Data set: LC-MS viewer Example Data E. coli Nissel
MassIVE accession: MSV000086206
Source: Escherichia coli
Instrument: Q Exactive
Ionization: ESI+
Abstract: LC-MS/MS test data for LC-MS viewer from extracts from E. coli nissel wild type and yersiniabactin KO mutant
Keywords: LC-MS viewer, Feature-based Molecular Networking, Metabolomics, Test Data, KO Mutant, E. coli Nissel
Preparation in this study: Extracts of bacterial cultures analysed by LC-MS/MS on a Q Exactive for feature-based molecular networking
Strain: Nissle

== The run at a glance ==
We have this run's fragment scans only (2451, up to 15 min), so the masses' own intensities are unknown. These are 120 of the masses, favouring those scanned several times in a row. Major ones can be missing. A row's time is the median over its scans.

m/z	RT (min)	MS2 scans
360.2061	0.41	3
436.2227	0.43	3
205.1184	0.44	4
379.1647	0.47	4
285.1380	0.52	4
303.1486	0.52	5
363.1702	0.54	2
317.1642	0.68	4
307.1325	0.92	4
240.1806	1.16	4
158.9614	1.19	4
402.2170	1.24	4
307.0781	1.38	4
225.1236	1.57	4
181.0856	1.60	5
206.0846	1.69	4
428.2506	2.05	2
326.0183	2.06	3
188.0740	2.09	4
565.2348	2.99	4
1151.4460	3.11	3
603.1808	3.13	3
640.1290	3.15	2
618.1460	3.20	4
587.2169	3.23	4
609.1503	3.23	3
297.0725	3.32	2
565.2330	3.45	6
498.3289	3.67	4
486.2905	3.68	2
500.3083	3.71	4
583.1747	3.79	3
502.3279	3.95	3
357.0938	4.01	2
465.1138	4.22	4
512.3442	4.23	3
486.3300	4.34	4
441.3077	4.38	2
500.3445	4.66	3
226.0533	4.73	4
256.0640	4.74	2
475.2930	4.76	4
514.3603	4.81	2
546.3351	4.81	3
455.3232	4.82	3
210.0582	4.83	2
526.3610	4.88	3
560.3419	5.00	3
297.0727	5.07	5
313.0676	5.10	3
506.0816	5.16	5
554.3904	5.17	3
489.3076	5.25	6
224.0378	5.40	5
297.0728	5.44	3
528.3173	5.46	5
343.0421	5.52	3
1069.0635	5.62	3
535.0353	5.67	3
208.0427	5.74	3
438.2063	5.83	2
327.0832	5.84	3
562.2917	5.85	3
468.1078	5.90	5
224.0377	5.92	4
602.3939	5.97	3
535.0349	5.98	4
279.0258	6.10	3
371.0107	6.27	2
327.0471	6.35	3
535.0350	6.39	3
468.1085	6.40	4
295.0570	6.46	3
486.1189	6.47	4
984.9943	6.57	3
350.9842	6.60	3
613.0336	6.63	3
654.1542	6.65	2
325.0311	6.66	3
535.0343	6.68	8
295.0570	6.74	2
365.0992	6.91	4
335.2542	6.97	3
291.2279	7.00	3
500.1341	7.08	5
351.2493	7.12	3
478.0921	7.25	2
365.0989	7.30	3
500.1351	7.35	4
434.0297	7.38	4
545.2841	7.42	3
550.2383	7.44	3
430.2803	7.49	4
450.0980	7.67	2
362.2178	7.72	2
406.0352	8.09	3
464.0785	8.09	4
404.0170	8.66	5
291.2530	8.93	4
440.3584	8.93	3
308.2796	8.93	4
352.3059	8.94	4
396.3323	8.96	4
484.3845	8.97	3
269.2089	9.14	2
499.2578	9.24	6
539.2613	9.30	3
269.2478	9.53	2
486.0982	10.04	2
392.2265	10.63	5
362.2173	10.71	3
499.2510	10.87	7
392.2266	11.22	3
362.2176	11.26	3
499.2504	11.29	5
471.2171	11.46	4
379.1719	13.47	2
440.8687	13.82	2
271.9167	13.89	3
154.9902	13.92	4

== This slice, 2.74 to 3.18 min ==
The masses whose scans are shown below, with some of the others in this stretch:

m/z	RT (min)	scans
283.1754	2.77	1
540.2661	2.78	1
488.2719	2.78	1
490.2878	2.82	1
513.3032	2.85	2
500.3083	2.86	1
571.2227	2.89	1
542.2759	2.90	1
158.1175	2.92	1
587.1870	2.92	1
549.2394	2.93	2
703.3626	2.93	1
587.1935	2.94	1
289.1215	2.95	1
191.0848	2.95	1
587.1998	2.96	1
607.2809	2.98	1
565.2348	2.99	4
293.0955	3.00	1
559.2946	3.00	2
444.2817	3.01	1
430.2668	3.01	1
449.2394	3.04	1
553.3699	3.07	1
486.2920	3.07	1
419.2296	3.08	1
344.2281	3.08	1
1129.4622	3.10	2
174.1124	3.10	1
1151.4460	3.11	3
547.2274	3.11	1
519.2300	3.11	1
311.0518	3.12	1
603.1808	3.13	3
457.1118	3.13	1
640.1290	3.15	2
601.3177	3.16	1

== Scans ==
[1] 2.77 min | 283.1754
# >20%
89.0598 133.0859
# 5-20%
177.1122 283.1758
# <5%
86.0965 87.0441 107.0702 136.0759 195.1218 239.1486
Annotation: Putatively Hexaethylene glycol (C12H26O7, [M+H]+): OCCOCCOCCOCCOCCOCCO.
Assigned peaks:
- 87.0441: C4H7O2+
- 89.0598: C4H9O2+ (piece *CCOCCO)
- 133.0859: C6H13O3+ (piece *CCOCCOCCO)
- 177.1122: C8H17O4+ (piece *CCOCCOCCOCCO)
- 195.1218: C8H19O5+ (piece *OCCOCCOCCOCCO)
- 239.1486: C10H23O6+
- 283.1758: C12H27O7+ precursor

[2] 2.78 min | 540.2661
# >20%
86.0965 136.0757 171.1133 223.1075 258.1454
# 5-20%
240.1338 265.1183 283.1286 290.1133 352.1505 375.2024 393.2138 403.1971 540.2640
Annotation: Fragments with one fitting formula: 86.0965 C5H12N+. Often a marker: 86.0965 (leucine or isoleucine immonium); isomers are possible. Formula: undetermined. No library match.

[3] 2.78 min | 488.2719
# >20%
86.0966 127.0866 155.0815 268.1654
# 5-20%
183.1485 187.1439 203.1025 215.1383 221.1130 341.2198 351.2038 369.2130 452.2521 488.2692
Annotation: Likely formula C21H37N5O8 ([M+H]+, ion C21H38N5O8+). Estimated probability 0.97.
Assigned peaks:
- 86.0966: C5H12N+
- 127.0866: C6H11N2O+
- 155.0815: C7H11N2O2+
- 183.1485: C10H19N2O+
- 187.1439: C9H19N2O2+
- 203.1025: C8H15N2O4+
- 215.1383: C10H19N2O3+
- 221.1130: C8H17N2O5+
- 268.1654: C13H22N3O3+
- 351.2038: C17H27N4O4+
- 369.2130: C17H29N4O5+
- 452.2521: C21H34N5O6+
- 488.2692: C21H38N5O8+ precursor
Ranked candidates for C21H37N5O8 [M+H]+:
- CC(C)CC(NC(=O)C1CCCN1C(=O)CN)C(=O)NC(C(=O)NC(C(=O)O)C(C)O)C(C)O (in silico): 0.10
- not listed: 0.90

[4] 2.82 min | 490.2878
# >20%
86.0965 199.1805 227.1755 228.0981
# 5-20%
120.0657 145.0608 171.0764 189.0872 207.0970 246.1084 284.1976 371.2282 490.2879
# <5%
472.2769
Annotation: Likely formula C21H39N5O8 ([M+H]+, ion C21H40N5O8+). Estimated probability 1.00.
Assigned peaks:
- 86.0965: C5H12N+
- 120.0657: C4H10NO3+
- 145.0608: C5H9N2O3+
- 171.0764: C7H11N2O3+
- 189.0872: C7H13N2O4+
- 199.1805: C11H23N2O+
- 207.0970: C7H15N2O5+
- 227.1755: C12H23N2O2+
- 228.0981: C9H14N3O4+
- 246.1084: C9H16N3O5+
- 284.1976: C14H26N3O3+
- 371.2282: C17H31N4O5+
- 472.2769: C21H38N5O7+
- 490.2879: C21H40N5O8+ precursor

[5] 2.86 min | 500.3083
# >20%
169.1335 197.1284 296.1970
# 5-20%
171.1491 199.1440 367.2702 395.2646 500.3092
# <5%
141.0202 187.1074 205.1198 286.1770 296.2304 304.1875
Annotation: Likely formula C23H41N5O7 ([M+H]+, ion C23H42N5O7+). Estimated probability 0.98.
Assigned peaks:
- 169.1335: C9H17N2O+
- 171.1491: C9H19N2O+
- 197.1284: C10H17N2O2+
- 199.1440: C10H19N2O2+
- 296.1970: C15H26N3O3+
- 395.2646: C20H35N4O4+
- 500.3092: C23H42N5O7+ precursor
Ranked candidates for C23H41N5O7 [M+H]+:
- CC(C)C(NC(=O)C1CCCN1)C(=O)NC(C(=O)NC(C(=O)NC(CO)C(=O)O)C(C)C)C(C)C (in silico): 0.16
- not listed: 0.84

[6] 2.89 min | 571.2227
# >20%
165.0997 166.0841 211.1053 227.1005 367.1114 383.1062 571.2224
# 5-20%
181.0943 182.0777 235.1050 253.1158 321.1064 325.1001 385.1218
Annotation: Likely formula C22H36N4O12 ([M+Na]+, ion C22H36N4NaO12+). This ion alone may not settle the call. Estimated probability 0.93.
Assigned peaks:
- 165.0997: C7H14N2NaO+
- 166.0841: C7H13NNaO2+
- 181.0943: C7H14N2NaO2+
- 182.0777: C4H12N3O5+
- 211.1053: C8H16N2NaO3+
- 227.1005: C8H16N2NaO4+
- 253.1158: C10H18N2NaO4+
- 321.1064: C13H18N2NaO6+
- 571.2224: C22H36N4NaO12+ precursor

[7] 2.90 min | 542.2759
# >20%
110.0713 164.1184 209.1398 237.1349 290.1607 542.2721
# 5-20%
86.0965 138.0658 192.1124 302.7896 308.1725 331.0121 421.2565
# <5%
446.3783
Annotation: Likely formula C23H39N7O6S ([M+H]+, ion C23H40N7O6S+). Estimated probability 0.97. Likely class: Polypeptides.
Assigned peaks:
- 86.0965: C5H12N+
- 110.0713: C5H8N3+
- 138.0658: C6H8N3O+
- 164.1184: C9H14N3+
- 192.1124: C10H14N3O+
- 209.1398: C10H17N4O+
- 237.1349: C11H17N4O2+
- 308.1725: C14H22N5O3+
- 421.2565: C20H33N6O4+
- 542.2721: C23H40N7O6S+ precursor

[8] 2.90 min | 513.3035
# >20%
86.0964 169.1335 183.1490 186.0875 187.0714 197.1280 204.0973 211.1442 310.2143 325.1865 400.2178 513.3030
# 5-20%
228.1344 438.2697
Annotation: Likely formula C23H40N6O7 ([M+H]+, ion C23H41N6O7+). Estimated probability 1.00. Likely class: Polypeptides.
Assigned peaks:
- 86.0964: C5H12N+
- 169.1335: C9H17N2O+
- 183.1490: C10H19N2O+
- 186.0875: C7H12N3O3+
- 187.0714: C7H11N2O4+
- 197.1280: C10H17N2O2+
- 204.0973: C7H14N3O4+
- 211.1442: C11H19N2O2+
- 228.1344: C10H18N3O3+
- 325.1865: C15H25N4O4+
- 400.2178: C17H30N5O6+
- 438.2697: C21H36N5O5+
- 513.3030: C23H41N6O7+ precursor

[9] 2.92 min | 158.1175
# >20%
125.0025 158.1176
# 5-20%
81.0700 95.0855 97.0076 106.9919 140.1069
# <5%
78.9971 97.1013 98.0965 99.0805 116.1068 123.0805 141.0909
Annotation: The ion is C8H16NO2+.

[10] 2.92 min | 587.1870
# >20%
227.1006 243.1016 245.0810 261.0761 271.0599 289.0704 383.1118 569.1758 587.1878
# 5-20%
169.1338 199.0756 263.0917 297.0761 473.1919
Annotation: Precursor loses H2O to 569.1758. Tentative formulas, best first: C28H31N2O12+, score 0.56. Top candidate: [M+H]+ of C28H30N2O12. If C28H31N2O12+: peaks explained: 569.1758 C28H29N2O11+, 473.1919 C24H29N2O8+, 383.1118 C21H19O7+, 297.0761 C17H13O5+, 289.0704 C15H13O6+, 271.0599 C15H11O5+, 263.0917 C14H15O5+, 261.0761 C14H13O5+, 245.0810 C14H13O4+, 243.1016 C15H15O3+, 199.0756 C13H11O2+, 169.1338 C9H17N2O+. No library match.

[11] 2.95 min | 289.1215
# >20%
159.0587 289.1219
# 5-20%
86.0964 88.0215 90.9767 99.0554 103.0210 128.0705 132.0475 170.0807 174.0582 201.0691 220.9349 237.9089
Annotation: Ion formula probably C12H21N2O4S+. Estimated probability 0.80.
Assigned peaks:
- 86.0964: C5H12N+
- 88.0215: C3H6NS+
- 99.0554: C4H7N2O+
- 103.0210: C4H7OS+
- 128.0705: C6H10NO2+
- 132.0475: C5H10NOS+
- 159.0587: C6H11N2OS+
- 170.0807: C8H12NO3+
- 174.0582: C7H12NO2S+
- 201.0691: C8H13N2O2S+
- 289.1219: C12H21N2O4S+ precursor

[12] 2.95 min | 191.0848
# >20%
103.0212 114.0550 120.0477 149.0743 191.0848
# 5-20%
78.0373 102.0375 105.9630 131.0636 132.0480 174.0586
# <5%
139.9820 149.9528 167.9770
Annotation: Likely formula C7H14N2O2S ([M+H]+, ion C7H15N2O2S+). Estimated probability 0.89. Likely class: Carboxylic acids and derivatives.
Assigned peaks:
- 78.0373: C2H8NS+
- 102.0375: C4H8NS+
- 103.0212: C4H7OS+
- 114.0550: C5H8NO2+
- 120.0477: C4H10NOS+
- 131.0636: C5H11N2S+
- 132.0480: C5H10NOS+
- 149.0743: C5H13N2OS+
- 174.0586: C7H12NO2S+
- 191.0848: C7H15N2O2S+ precursor
Ranked candidates for C7H14N2O2S [M+H]+:
- S-[2-(3-aminopropanoylamino)ethyl] ethanethioate, CC(=O)SCCNC(=O)CCN: 0.31
- CC(=O)NCCC(=O)SCCN (in silico): 0.04
- not listed: 0.65

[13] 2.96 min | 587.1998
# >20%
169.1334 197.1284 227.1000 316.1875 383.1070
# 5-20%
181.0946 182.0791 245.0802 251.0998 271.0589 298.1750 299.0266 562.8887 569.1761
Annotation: Tentative formulas, best first: C30H32N2NaO9+, score 0.12. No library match.

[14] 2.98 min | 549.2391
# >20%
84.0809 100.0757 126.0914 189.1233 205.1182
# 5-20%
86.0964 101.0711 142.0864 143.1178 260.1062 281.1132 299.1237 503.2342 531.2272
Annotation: Elutes with scan 6, and the two masses fit one molecule, C22H36N4O12, as [M+Na]+ there and [M+H]+ here. The ion is then C22H37N4O12+.
Assigned peaks:
- 84.0809: C5H10N+
- 86.0964: C5H12N+
- 100.0757: C5H10NO+
- 101.0711: C4H9N2O+
- 126.0914: C7H12NO+
- 142.0864: C7H12NO2+
- 143.1178: C7H15N2O+
- 189.1233: C8H17N2O3+
- 205.1182: C8H17N2O4+
- 260.1062: C18H14NO+
- 281.1132: C13H17N2O5+
- 299.1237: C13H19N2O6+
- 503.2342: C21H35N4O10+
- 531.2272: C22H35N4O11+

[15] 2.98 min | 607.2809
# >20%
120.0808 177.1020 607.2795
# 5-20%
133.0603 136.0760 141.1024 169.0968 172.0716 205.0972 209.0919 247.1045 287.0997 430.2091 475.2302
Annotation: Fragments with one fitting formula: 141.1024 C7H13N2O+, 136.0760 C8H10NO+, 120.0808 C8H10N+. Often a marker: 120.0808 (phenylalanine immonium); isomers are possible. Tentative formulas, best first: C25H43N4O13+, score 0.09. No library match.

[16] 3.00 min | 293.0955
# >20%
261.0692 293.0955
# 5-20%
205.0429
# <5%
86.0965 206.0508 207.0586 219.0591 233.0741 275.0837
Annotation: Ion formula probably C14H17N2O3S+. Estimated probability 0.78.
Assigned peaks:
- 205.0429: C10H9N2OS+
- 207.0586: C10H11N2OS+
- 261.0692: C13H13N2O2S+
- 293.0955: C14H17N2O3S+ precursor
Ranked candidates for C14H16N2O3S [M+H]+:
- COC(=O)C(C)Sc1nccn1-c1cccc(OC)c1: 0.25
- COC(=O)C(C)Sc1nccn1-c1ccc(OC)cc1: 0.04
- not listed: 0.71

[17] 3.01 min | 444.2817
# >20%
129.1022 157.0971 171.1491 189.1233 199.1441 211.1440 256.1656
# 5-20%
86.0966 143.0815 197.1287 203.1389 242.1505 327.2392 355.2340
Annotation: Likely formula C20H37N5O6 ([M+H]+, ion C20H38N5O6+). Estimated probability 0.95.
Assigned peaks:
- 86.0966: C5H12N+
- 129.1022: C6H13N2O+
- 143.0815: C6H11N2O2+
- 157.0971: C7H13N2O2+
- 171.1491: C9H19N2O+
- 189.1233: C8H17N2O3+
- 197.1287: C10H17N2O2+
- 199.1441: C10H19N2O2+
- 203.1389: C9H19N2O3+
- 211.1440: C11H19N2O2+
- 242.1505: C11H20N3O3+
- 256.1656: C12H22N3O3+
- 327.2392: C16H31N4O3+
- 355.2340: C17H31N4O4+

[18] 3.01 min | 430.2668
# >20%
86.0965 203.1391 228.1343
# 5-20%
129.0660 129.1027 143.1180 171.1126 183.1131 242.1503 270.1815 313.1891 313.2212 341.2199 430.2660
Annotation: Fragments with one fitting formula: 129.1027 C6H13N2O+, 129.0660 C5H9N2O2+, 86.0965 C5H12N+. Often a marker: 86.0965 (leucine or isoleucine immonium); isomers are possible. Formula: undetermined. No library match.

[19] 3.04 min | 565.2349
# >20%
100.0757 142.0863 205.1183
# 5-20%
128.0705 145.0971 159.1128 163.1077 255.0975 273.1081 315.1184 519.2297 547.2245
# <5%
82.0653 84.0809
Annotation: C22H36N4O13, seen as [M+H]+. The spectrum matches Aerobactin, CC(=O)N(O)CCCCC(NC(=O)CC(O)(CC(=O)NC(CCCCN(O)C(C)=O)C(=O)O)C(=O)O)C(=O)O (MSI level 2).
Assigned peaks:
- 82.0653: C5H8N+
- 84.0809: C5H10N+
- 100.0757: C5H10NO+
- 128.0705: C6H10NO2+
- 142.0863: C7H12NO2+
- 145.0971: C6H13N2O2+
- 159.1128: C7H15N2O2+
- 163.1077: C6H15N2O3+
- 205.1183: C8H17N2O4+ (piece *NC(CCCCN(O)C(C)=O)C(=O)O)
- 255.0975: C11H15N2O5+
- 273.1081: C11H17N2O6+
- 315.1184: C13H19N2O7+
- 519.2297: C21H35N4O11+
- 547.2245: C22H35N4O12+

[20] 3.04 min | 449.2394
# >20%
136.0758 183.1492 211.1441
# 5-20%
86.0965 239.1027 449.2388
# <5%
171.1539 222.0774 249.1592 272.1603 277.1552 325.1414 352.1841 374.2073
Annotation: Likely formula C22H32N4O6 ([M+H]+, ion C22H33N4O6+). Estimated probability 1.00. Likely class: Polypeptides.
Assigned peaks:
- 86.0965: C5H12N+
- 136.0758: C8H10NO+
- 183.1492: C10H19N2O+
- 211.1441: C11H19N2O2+
- 239.1027: C11H15N2O4+
- 249.1592: C14H21N2O2+
- 449.2388: C22H33N4O6+ precursor
Ranked candidates for C22H32N4O6 [M+H]+:
- CC(C)CC(NC(=O)C1CCCN1)C(=O)NC(Cc1ccc(O)cc1)C(=O)NCC(=O)O (in silico): 0.09
- CCC(C)C(NC(=O)C1CCCN1)C(=O)NC(Cc1ccc(O)cc1)C(=O)NCC(=O)O (in silico): 0.06
- not listed: 0.85

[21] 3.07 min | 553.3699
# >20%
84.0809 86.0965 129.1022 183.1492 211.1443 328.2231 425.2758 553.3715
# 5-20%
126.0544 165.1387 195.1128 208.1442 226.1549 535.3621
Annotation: Likely formula C27H48N6O6 ([M+H]+, ion C27H49N6O6+). Estimated probability 0.96.
Assigned peaks:
- 84.0809: C5H10N+
- 86.0965: C5H12N+
- 126.0544: C6H8NO2+
- 129.1022: C6H13N2O+
- 165.1387: C10H17N2+
- 183.1492: C10H19N2O+
- 195.1128: C10H15N2O2+
- 208.1442: C11H18N3O+
- 211.1443: C11H19N2O2+
- 226.1549: C11H20N3O2+
- 328.2231: C16H30N3O4+
- 425.2758: C21H37N4O5+
- 535.3621: C27H47N6O5+
- 553.3715: C27H49N6O6+ precursor
Ranked candidates for C27H48N6O6 [M+H]+:
- CC(C)CC(NC(=O)C1CCCN1C(=O)C1CCCN1C(=O)C(N)CCCCN)C(=O)NC(C(=O)O)C(C)C (in silico): 0.10
- CCC(C)C(NC(=O)C1CCCN1C(=O)C1CCCN1C(=O)C(N)CCCCN)C(=O)NC(C(=O)O)C(C)C (in silico): 0.04
- not listed: 0.86

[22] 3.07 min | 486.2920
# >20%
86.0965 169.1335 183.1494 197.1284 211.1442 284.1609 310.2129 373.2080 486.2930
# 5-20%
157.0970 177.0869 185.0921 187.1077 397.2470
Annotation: Likely formula C22H39N5O7 ([M+H]+, ion C22H40N5O7+). Estimated probability 0.99.
Assigned peaks:
- 86.0965: C5H12N+
- 157.0970: C7H13N2O2+
- 169.1335: C9H17N2O+
- 177.0869: C6H13N2O4+
- 183.1494: C10H19N2O+
- 185.0921: C8H13N2O3+
- 187.1077: C8H15N2O3+
- 197.1284: C10H17N2O2+
- 211.1442: C11H19N2O2+
- 284.1609: C13H22N3O4+
- 310.2129: C16H28N3O3+
- 373.2080: C16H29N4O6+
- 486.2930: C22H40N5O7+ precursor

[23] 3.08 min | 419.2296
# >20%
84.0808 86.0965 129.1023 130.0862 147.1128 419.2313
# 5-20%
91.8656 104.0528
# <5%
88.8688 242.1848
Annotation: Fragments with one fitting formula: 147.1128 C6H15N2O2+, 129.1023 C6H13N2O+, 86.0965 C5H12N+, 84.0808 C5H10N+. Often a marker: 86.0965 (leucine or isoleucine immonium), 84.0808 (lysine or pipecolate immonium); isomers are possible. Formula: undetermined. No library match.

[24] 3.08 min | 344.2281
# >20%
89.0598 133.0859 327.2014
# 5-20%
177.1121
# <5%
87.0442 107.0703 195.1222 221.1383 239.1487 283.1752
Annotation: C14H30O8, seen as [M+NH4]+; assigned to heptaethylene glycol, OCCOCCOCCOCCOCCOCCOCCO. Estimated probability 0.96. Likely class: Organooxygen compounds.
Assigned peaks:
- 89.0598: C4H9O2+ (piece *CCOCCO)
- 133.0859: C6H13O3+ (piece *CCOCCOCCO)
- 177.1121: C8H17O4+ (piece *CCOCCOCCOCCO)
- 327.2014: C14H31O8+
Ranked candidates for C14H30O8 [M+NH4]+:
- heptaethylene glycol, OCCOCCOCCOCCOCCOCCOCCO: 0.96
- not listed: 0.04

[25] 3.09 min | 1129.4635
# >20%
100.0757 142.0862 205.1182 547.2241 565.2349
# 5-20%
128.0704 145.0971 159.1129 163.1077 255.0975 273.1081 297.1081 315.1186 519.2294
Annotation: The ion is C44H73N8O26+. Estimated probability 0.99.
Assigned peaks:
- 100.0757: C5H10NO+
- 128.0704: C6H10NO2+
- 142.0862: C7H12NO2+
- 145.0971: C6H13N2O2+
- 159.1129: C7H15N2O2+
- 163.1077: C6H15N2O3+
- 205.1182: C8H17N2O4+

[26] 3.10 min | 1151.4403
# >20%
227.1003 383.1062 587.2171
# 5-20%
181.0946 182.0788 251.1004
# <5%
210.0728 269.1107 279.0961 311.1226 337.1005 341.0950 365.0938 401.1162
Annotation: The ion is C44H72N8NaO26+. This ion alone may not settle the call. Estimated probability 0.96.

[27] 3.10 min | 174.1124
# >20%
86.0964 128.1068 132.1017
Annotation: Tentatively N-acetyl-l-leucine, CC(=O)NC(CC(C)C)C(=O)O or a related isomer (C8H15NO3, [M+H]+). Estimated probability 0.63. Likely class: Carboxylic acids and derivatives.
Assigned peaks:
- 86.0964: C5H12N+
- 128.1068: C7H14NO+
- 132.1017: C6H14NO2+

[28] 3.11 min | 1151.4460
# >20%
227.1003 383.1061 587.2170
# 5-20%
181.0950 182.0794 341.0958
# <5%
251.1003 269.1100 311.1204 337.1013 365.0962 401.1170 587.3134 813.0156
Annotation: The ion is C44H72N8NaO26+. This ion alone may not settle the call. Estimated probability 0.97.

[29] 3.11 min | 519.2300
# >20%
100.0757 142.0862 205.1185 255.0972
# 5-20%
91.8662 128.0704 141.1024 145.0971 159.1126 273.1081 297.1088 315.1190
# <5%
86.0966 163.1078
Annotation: Likely formula C21H34N4O11 ([M+H]+, ion C21H35N4O11+). Estimated probability 0.94. Likely class: Carboxylic acids and derivatives.
Assigned peaks:
- 86.0966: C5H12N+
- 100.0757: C5H10NO+
- 128.0704: C6H10NO2+
- 141.1024: C7H13N2O+
- 142.0862: C7H12NO2+
- 145.0971: C6H13N2O2+
- 159.1126: C7H15N2O2+
- 163.1078: C6H15N2O3+
- 205.1185: C8H17N2O4+
- 255.0972: C11H15N2O5+
- 273.1081: C11H17N2O6+
- 297.1088: C13H17N2O6+
- 315.1190: C13H19N2O7+
Ranked candidates for C21H34N4O11 [M+H]+:
- CC(=O)N(O)CCCCC(NC(=O)CC(=O)CC(=O)NC(CCCCN(O)C(C)=O)C(=O)O)C(=O)O (in silico): 0.13
- not listed: 0.87

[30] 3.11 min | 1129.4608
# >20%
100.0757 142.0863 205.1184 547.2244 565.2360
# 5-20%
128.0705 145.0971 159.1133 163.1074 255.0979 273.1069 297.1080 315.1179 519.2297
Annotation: The ion is C44H73N8O26+. Estimated probability 0.99. Likely class: Carboxylic acids and derivatives.
Assigned peaks:
- 100.0757: C5H10NO+
- 128.0705: C6H10NO2+
- 142.0863: C7H12NO2+
- 145.0971: C6H13N2O2+
- 159.1133: C7H15N2O2+
- 163.1074: C6H15N2O3+
- 205.1184: C8H17N2O4+

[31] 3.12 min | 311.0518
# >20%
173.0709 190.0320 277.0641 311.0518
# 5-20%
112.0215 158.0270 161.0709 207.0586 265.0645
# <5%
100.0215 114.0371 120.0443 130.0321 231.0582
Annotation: [M+H]+ of C13H14N2O3S2; best candidate, uncertain: O=C(O)C1CSC(C2CSC(c3ccccc3O)=N2)N1. Estimated probability 0.52.
Assigned peaks:
- 100.0215: C4H6NS+
- 112.0215: C5H6NS+
- 130.0321: C5H8NOS+
- 158.0270: C6H8NO2S+
- 161.0709: C9H9N2O+
- 173.0709: C10H9N2O+
- 190.0320: C10H8NOS+
- 207.0586: C10H11N2OS+
- 265.0645: C12H13N2O3S+
- 277.0641: C13H13N2O3S+
- 311.0518: C13H15N2O3S2+ precursor
Ranked candidates for C13H14N2O3S2 [M+H]+:
- O=C(O)C1CSC(C2CSC(c3ccccc3O)=N2)N1: 0.52
- not listed: 0.48

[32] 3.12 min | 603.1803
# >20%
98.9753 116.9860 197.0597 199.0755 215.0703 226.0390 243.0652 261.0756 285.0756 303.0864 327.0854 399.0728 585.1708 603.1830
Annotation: Precursor loses H2O to 585.1708. Tentative formulas, best first: C32H31N2O8S+, score 0.33. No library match.

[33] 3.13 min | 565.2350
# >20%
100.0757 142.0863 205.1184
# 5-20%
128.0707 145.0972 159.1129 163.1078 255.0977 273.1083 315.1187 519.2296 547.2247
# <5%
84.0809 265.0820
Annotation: Neutral formula C22H36N4O13 ([M+H]+); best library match Aerobactin, SMILES CC(=O)N(O)CCCCC(NC(=O)CC(O)(CC(=O)NC(CCCCN(O)C(C)=O)C(=O)O)C(=O)O)C(=O)O.
Assigned peaks:
- 84.0809: C5H10N+
- 100.0757: C5H10NO+
- 128.0707: C6H10NO2+
- 142.0863: C7H12NO2+
- 145.0972: C6H13N2O2+
- 159.1129: C7H15N2O2+
- 163.1078: C6H15N2O3+
- 205.1184: C8H17N2O4+ (piece *NC(CCCCN(O)C(C)=O)C(=O)O)
- 255.0977: C11H15N2O5+
- 265.0820: C12H13N2O5+
- 273.1083: C11H17N2O6+
- 315.1187: C13H19N2O7+
- 519.2296: C21H35N4O11+
- 547.2247: C22H35N4O12+

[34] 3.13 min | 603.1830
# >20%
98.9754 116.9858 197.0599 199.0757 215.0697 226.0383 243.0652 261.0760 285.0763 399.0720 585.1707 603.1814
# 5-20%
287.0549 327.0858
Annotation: Precursor loses H2O to 585.1707. Formula: undetermined. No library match.

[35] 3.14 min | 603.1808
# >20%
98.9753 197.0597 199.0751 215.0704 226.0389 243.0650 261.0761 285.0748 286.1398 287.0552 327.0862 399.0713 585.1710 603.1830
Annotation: Precursor loses H2O to 585.1710. Formula: undetermined. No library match.

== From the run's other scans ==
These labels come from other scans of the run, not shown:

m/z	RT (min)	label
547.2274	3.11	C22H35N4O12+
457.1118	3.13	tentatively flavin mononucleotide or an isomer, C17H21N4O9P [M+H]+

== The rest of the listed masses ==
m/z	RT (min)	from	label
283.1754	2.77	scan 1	putatively Hexaethylene glycol, C12H26O7 [M+H]+, usually a lab contaminant
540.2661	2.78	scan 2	no label
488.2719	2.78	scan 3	probably C21H37N5O8 [M+H]+
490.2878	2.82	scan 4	probably C21H39N5O8 [M+H]+
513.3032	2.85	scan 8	probably C23H40N6O7 [M+H]+
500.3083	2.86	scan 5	probably C23H41N5O7 [M+H]+
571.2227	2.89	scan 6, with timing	probably [M+Na]+ of the molecule that gives 549.2394 (C22H36N4O12)
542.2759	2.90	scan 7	probably C23H39N7O6S [M+H]+
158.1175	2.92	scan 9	probably C8H16NO2+
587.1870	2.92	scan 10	no label
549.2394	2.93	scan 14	probably C22H36N4O12 [M+H]+
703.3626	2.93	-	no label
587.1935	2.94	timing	probably [M+K]+ of the molecule that gives 549.2394 (C22H36N4O12)
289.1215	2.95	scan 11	tentatively C12H21N2O4S+
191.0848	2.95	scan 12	probably C7H14N2O2S [M+H]+
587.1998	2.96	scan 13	no label
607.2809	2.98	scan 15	no label
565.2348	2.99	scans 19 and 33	putatively Aerobactin, C22H36N4O13 [M+H]+
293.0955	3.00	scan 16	tentatively C14H17N2O3S+
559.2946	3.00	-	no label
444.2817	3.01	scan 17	probably C20H37N5O6 [M+H]+
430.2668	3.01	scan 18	no label
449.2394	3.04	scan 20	probably C22H32N4O6 [M+H]+
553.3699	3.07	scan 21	probably C27H48N6O6 [M+H]+
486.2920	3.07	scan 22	probably C22H39N5O7 [M+H]+
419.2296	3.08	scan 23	no label
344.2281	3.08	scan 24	heptaethylene glycol, C14H30O8 [M+NH4]+, usually a lab contaminant
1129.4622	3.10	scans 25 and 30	C44H73N8O26+
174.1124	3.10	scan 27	tentatively N-acetyl-l-leucine or an isomer, C8H15NO3 [M+H]+
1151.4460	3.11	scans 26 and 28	probably C44H72N8NaO26+
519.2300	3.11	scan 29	probably C21H34N4O11 [M+H]+
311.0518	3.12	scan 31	tentatively O=C(O)C1CSC(C2CSC(c3ccccc3O)=N2)N1, C13H14N2O3S2 [M+H]+
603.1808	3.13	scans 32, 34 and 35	no label
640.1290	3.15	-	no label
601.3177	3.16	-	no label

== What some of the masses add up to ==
- At 2.93 min, 3 masses probably come from one molecule, C22H36N4O12: 549.2394 [M+H]+, 571.2227 [M+Na]+ and 587.1935 [M+K]+.